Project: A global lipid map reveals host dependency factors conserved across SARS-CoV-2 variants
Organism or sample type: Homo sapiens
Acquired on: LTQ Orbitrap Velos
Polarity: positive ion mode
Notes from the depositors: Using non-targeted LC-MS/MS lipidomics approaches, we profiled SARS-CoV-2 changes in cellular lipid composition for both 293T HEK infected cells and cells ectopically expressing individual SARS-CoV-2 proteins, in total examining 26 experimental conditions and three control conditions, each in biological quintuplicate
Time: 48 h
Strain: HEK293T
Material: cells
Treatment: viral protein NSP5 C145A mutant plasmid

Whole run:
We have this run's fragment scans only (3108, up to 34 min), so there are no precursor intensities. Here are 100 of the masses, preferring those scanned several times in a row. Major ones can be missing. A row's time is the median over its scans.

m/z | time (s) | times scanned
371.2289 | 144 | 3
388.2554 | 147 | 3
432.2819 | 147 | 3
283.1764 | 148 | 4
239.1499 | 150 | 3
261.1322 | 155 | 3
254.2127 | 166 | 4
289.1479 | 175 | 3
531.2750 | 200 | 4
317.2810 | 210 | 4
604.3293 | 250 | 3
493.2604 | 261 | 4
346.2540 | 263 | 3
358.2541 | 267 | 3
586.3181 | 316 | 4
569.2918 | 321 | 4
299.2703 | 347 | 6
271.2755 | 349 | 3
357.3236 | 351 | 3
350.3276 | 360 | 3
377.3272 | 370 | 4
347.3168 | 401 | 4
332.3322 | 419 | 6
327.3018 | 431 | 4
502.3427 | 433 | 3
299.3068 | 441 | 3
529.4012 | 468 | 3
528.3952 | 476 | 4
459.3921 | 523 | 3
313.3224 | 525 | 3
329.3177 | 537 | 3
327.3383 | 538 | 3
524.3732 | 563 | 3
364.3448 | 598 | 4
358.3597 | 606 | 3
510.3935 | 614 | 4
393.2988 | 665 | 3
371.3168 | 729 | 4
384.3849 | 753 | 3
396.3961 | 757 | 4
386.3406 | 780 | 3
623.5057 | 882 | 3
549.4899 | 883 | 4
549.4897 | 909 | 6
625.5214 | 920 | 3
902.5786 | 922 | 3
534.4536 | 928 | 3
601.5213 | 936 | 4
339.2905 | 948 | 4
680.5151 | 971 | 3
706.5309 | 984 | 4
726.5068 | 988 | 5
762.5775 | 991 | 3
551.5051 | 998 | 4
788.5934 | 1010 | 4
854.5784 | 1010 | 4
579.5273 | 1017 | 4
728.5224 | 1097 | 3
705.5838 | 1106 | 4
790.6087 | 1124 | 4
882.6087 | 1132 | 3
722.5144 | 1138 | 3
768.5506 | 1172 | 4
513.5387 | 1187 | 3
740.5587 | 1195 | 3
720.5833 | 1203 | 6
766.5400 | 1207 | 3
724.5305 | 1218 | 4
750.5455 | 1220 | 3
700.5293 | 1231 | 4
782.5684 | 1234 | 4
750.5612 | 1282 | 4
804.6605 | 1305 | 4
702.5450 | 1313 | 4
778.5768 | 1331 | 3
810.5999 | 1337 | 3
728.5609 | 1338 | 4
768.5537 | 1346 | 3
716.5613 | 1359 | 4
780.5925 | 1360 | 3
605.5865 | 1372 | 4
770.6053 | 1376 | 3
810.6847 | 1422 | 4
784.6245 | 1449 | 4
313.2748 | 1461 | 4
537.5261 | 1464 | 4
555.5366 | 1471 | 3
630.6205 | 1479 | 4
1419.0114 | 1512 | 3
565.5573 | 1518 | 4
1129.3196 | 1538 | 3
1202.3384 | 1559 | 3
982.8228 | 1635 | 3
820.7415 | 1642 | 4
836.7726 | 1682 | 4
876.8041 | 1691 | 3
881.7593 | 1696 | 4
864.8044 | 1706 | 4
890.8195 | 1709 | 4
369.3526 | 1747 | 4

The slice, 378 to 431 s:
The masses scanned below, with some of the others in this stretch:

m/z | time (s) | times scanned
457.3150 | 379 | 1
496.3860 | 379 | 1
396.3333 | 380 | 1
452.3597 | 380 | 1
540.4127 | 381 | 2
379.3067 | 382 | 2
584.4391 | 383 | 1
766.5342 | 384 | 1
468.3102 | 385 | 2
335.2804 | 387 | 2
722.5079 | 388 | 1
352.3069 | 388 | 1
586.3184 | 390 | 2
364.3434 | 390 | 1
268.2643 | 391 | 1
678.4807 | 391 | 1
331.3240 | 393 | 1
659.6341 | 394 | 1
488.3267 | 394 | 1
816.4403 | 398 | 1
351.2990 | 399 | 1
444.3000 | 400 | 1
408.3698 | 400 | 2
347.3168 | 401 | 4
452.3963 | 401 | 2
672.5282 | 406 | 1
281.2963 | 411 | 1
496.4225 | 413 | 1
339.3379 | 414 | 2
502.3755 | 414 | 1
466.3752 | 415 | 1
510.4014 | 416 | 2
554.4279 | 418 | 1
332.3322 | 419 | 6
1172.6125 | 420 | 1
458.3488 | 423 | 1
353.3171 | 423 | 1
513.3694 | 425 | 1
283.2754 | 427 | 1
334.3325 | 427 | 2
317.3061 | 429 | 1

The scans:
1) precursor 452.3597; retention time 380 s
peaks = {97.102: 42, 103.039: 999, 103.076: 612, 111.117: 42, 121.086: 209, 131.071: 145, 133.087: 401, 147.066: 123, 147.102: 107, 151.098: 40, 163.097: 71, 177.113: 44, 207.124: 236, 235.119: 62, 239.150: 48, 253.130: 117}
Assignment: Tentative formulas, best first: C23H50NO7+, score 0.73. Top candidate: [M+NH4]+ of C23H46O7. Assuming C23H50NO7+: peaks explained: 253.130 C10H21O7+, 239.150 C10H23O6+, 235.119 C10H19O6+, 207.124 C9H19O5+, 177.113 C8H17O4+, 163.097 C7H15O4+, 151.098 C6H15O4+, 147.102 C7H15O3+, 147.066 C6H11O4+, 133.087 C6H13O3+, 131.071 C6H11O3+, 121.086 C5H13O3+, 111.117 C8H15+, 103.076 C5H11O2+, 103.039 C4H7O3+, 97.102 C7H13+.

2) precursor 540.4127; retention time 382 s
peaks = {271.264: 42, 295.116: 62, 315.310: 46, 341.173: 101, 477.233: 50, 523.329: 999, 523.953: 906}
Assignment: Ion formula C27H58NO9+; adduct and structure open. This scan alone may not settle the call. Some main peaks are unassigned, so the spectrum may be mixed.

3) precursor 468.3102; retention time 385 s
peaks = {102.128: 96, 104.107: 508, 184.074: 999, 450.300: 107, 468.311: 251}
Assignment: [M+H]+ of LPC 14:0, C22H46NO7P (rule-based lipid annotation).
Peak assignments: 102.128 C6H16N+ | 104.107 C5H14NO+ | 184.074 C5H15NO4P+ | 450.300 C22H45NO6P+ (H2O lost) | 468.311 precursor

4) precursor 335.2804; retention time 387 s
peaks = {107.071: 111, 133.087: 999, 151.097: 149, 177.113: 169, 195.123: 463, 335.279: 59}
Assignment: [M+H]+ of C18H38O5; a weak lead is 2-[2-[2-(2-decoxyethoxy)ethoxy]ethoxy]ethanol, CCCCCCCCCCOCCOCCOCCOCCO or something close to it.
Peak assignments: 107.071 C4H11O3+ | 151.097 C6H15O4+ | 195.123 C8H19O5+ | 335.279 precursor

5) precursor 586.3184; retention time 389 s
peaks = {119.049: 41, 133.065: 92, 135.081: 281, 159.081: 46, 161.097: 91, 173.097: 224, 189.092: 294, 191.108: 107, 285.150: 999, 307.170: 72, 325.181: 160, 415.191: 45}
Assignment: Ion formula C36H44NO6+; adduct and structure open. Class: Benzene and substituted derivatives.
Peak assignments: 119.049 C8H7O+ | 133.065 C9H9O+ | 135.081 C9H11O+ | 159.081 C11H11O+ | 161.097 C11H13O+ | 173.097 C12H13O+ | 189.092 C12H13O2+ | 191.108 C12H15O2+ | 285.150 C18H21O3+ | 307.170 C21H23O2+ | 325.181 C21H25O3+ | 415.191 C27H27O4+

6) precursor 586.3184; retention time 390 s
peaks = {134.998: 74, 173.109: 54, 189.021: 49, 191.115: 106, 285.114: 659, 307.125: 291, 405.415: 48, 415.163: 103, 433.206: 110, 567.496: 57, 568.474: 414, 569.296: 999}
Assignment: Ion formula C36H44NO6+; adduct and structure open. This scan alone may not settle the call.

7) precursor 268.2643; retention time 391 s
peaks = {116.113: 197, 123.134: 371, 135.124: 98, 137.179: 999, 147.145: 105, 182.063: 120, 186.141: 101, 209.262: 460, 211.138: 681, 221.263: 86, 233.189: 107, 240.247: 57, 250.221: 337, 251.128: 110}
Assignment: Ion formula probably C17H34NO+. This scan alone may not settle the call. Some main peaks are unassigned, so the spectrum may be mixed.

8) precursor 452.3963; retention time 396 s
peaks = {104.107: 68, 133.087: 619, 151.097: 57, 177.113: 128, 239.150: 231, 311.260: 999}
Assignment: Ion formula C24H54NO6+; adduct and structure open.

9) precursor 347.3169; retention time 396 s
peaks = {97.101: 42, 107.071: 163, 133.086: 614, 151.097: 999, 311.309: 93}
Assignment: [M+H]+ of C20H42O4; a weak lead is 2-[2-(2-tetradecoxyethoxy)ethoxy]ethanol, CCCCCCCCCCCCCCOCCOCCOCCO or something close to it. Class: Organooxygen compounds.
Peak assignments: 97.101 C7H13+ | 107.071 C4H11O3+ | 151.097 C6H15O4+
Structure candidates for C20H42O4 [M+H]+, most likely first: 2-[2-(2-tetradecoxyethoxy)ethoxy]ethanol, CCCCCCCCCCCCCCOCCOCCOCCO, p=41% | none of these, p=59%

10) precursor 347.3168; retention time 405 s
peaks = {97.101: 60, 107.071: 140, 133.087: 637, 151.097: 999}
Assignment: [M+H]+ of C20H42O4; a weak lead is 2-[2-(2-tetradecoxyethoxy)ethoxy]ethanol, CCCCCCCCCCCCCCOCCOCCOCCO or something close to it. Class: Organooxygen compounds.
Peak assignments: 97.101 C7H13+ | 107.071 C4H11O3+ | 151.097 C6H15O4+
Structure candidates for C20H42O4 [M+H]+, most likely first: 2-[2-(2-tetradecoxyethoxy)ethoxy]ethanol, CCCCCCCCCCCCCCOCCOCCOCCO, p=41% | none of these, p=59%

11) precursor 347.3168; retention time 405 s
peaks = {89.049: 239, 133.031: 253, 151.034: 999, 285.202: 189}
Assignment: Ion formula C20H43O4+; adduct and structure open. This scan alone may not settle the call. Some main peaks are unassigned, so the spectrum may be mixed.

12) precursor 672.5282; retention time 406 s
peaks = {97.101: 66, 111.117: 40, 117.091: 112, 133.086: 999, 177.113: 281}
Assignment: [M+NH4]+ of C34H70O11; a weak lead is CCCCCCCCCCCCCCOCCOCCOCCOCCOCCOCCOCCOCCOCCOCCO or something close to it. Class: Organooxygen compounds.
Peak assignments: 97.101 C7H13+ | 111.117 C8H15+ | 117.091 C6H13O2+ | 133.086 C6H13O3+ | 177.113 C8H17O4+
Structure candidates for C34H70O11 [M+NH4]+, most likely first: CCCCCCCCCCCCCCOCCOCCOCCOCCOCCOCCOCCOCCOCCOCCO, p=30% | none of these, p=70%

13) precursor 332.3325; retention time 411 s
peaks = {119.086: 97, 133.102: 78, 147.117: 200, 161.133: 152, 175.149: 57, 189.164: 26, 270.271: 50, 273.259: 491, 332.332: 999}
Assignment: Ion formula C23H42N+; adduct and structure open.
Peak assignments: 119.086 C9H11+ | 133.102 C10H13+ | 147.117 C11H15+ | 161.133 C12H17+ | 175.149 C13H19+ | 189.164 C14H21+ | 273.259 C20H33+ (C3H9N lost) | 332.332 precursor

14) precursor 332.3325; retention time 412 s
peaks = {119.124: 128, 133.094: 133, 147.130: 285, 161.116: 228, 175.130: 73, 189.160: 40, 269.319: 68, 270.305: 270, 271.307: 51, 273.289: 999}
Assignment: Ion formula C23H42N+; adduct and structure open. This scan alone may not settle the call. Some main peaks are unassigned, so the spectrum may be mixed.

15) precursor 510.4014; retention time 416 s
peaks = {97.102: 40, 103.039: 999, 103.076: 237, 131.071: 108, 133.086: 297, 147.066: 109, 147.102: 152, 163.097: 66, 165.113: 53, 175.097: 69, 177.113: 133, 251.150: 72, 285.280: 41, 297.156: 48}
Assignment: C26H56NO8+; most likely C26H52O8 as [M+NH4]+. No structure assigned. Class: Carboxylic acids and derivatives.
Peak assignments: 97.102 C7H13+ | 103.039 C4H7O3+ | 103.076 C5H11O2+ | 131.071 C6H11O3+ | 133.086 C6H13O3+ | 147.066 C6H11O4+ | 147.102 C7H15O3+ | 163.097 C7H15O4+ | 165.113 C7H17O4+ | 175.097 C8H15O4+ | 177.113 C8H17O4+ | 251.150 C11H23O6+ | 285.280 C18H37O2+ | 297.156 C12H25O8+
Structure candidates for C26H52O8 [M+NH4]+, most likely first: CCCCCCCCCCCCCCOCCOCCOCCOCCOCCOCC(=O)O, p=22% | none of these, p=78%

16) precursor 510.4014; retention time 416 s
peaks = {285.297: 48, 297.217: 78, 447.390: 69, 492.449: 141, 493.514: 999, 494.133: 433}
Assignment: Ion formula C26H56NO8+; adduct and structure open. This scan alone may not settle the call. Some main peaks are unassigned, so the spectrum may be mixed.

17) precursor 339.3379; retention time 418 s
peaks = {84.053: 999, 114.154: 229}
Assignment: Ion formula probably C21H43N2O+. This scan alone may not settle the call. Some main peaks are unassigned, so the spectrum may be mixed.

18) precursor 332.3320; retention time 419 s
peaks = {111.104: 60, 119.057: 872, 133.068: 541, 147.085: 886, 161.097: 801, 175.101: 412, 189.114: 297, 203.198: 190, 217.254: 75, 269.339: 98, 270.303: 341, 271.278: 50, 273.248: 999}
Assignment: Ion formula C23H42N+; adduct and structure open. This scan alone may not settle the call. Some main peaks are unassigned, so the spectrum may be mixed.

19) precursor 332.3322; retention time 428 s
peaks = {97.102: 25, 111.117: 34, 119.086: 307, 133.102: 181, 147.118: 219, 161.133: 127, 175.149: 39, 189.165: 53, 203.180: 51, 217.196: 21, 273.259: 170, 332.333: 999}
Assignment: Ion formula C23H42N+; adduct and structure open.
Peak assignments: 97.102 C7H13+ | 111.117 C8H15+ | 119.086 C9H11+ | 133.102 C10H13+ | 147.118 C11H15+ | 161.133 C12H17+ | 175.149 C13H19+ | 189.165 C14H21+ | 203.180 C15H23+ | 217.196 C16H25+ | 273.259 C20H33+ (C3H9N lost) | 332.333 precursor

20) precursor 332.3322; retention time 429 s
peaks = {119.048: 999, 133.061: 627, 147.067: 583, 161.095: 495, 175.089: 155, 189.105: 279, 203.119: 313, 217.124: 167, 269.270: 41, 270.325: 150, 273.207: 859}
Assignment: Ion formula probably C23H42N+. Some main peaks are unassigned, so the spectrum may be mixed.

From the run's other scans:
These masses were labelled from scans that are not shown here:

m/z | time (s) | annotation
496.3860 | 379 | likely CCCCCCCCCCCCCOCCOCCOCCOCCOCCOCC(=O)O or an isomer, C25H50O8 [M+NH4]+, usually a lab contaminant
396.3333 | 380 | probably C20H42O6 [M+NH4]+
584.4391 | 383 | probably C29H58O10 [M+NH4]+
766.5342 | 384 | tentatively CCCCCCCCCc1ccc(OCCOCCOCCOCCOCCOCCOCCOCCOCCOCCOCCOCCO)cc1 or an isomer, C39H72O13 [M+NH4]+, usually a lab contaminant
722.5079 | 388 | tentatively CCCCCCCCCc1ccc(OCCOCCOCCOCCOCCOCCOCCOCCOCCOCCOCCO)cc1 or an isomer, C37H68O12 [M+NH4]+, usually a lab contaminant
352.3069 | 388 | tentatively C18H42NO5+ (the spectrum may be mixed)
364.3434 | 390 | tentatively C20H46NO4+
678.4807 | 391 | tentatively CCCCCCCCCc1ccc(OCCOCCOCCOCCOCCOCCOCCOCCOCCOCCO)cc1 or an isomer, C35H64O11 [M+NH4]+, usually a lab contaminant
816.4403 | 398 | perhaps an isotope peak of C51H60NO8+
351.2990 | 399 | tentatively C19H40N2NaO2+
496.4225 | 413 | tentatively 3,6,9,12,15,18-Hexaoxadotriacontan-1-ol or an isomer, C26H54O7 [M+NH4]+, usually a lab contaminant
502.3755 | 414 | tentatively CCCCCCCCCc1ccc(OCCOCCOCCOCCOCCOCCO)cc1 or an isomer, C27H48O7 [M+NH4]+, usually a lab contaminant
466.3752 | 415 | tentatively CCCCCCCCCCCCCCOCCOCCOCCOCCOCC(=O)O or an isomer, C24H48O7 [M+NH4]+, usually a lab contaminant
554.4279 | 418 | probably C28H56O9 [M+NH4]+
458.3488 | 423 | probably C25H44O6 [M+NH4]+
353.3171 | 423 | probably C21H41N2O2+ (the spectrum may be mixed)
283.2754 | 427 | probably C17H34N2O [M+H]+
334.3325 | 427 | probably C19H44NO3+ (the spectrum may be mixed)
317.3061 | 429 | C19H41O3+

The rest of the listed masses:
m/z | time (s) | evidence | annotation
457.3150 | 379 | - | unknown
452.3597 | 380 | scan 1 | unknown
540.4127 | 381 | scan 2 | probably C27H58NO9+ (the spectrum may be mixed)
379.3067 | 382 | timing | probably [M+H]+ of the molecule that gives 396.3333 (C20H42O6)
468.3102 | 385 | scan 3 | LPC 14:0, C22H46NO7P [M+H]+
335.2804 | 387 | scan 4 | tentatively 2-[2-[2-(2-decoxyethoxy)ethoxy]ethoxy]ethanol or an isomer, C18H38O5 [M+H]+, usually a lab contaminant
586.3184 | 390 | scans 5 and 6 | C36H44NO6+
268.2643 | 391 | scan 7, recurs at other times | tentatively C17H34NO+ (the spectrum may be mixed) (perhaps background, or a peak's tail)
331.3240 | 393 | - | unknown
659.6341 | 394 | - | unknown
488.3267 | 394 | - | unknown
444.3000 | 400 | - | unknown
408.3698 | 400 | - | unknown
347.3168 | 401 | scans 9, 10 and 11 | tentatively 2-[2-(2-tetradecoxyethoxy)ethoxy]ethanol or an isomer, C20H42O4 [M+H]+, usually a lab contaminant
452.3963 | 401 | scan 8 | probably C24H54NO6+
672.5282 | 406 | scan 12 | tentatively CCCCCCCCCCCCCCOCCOCCOCCOCCOCCOCCOCCOCCOCCOCCO or an isomer, C34H70O11 [M+NH4]+, usually a lab contaminant
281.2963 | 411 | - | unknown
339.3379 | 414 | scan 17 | tentatively C21H43N2O+ (the spectrum may be mixed)
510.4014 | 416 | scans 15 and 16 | probably C26H52O8 [M+NH4]+
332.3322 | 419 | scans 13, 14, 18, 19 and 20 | C23H42N+
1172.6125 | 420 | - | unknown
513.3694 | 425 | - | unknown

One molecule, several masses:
- At 380 s, 2 masses probably come from one molecule, C20H42O6: 396.3333 [M+NH4]+ and 379.3067 [M+H]+.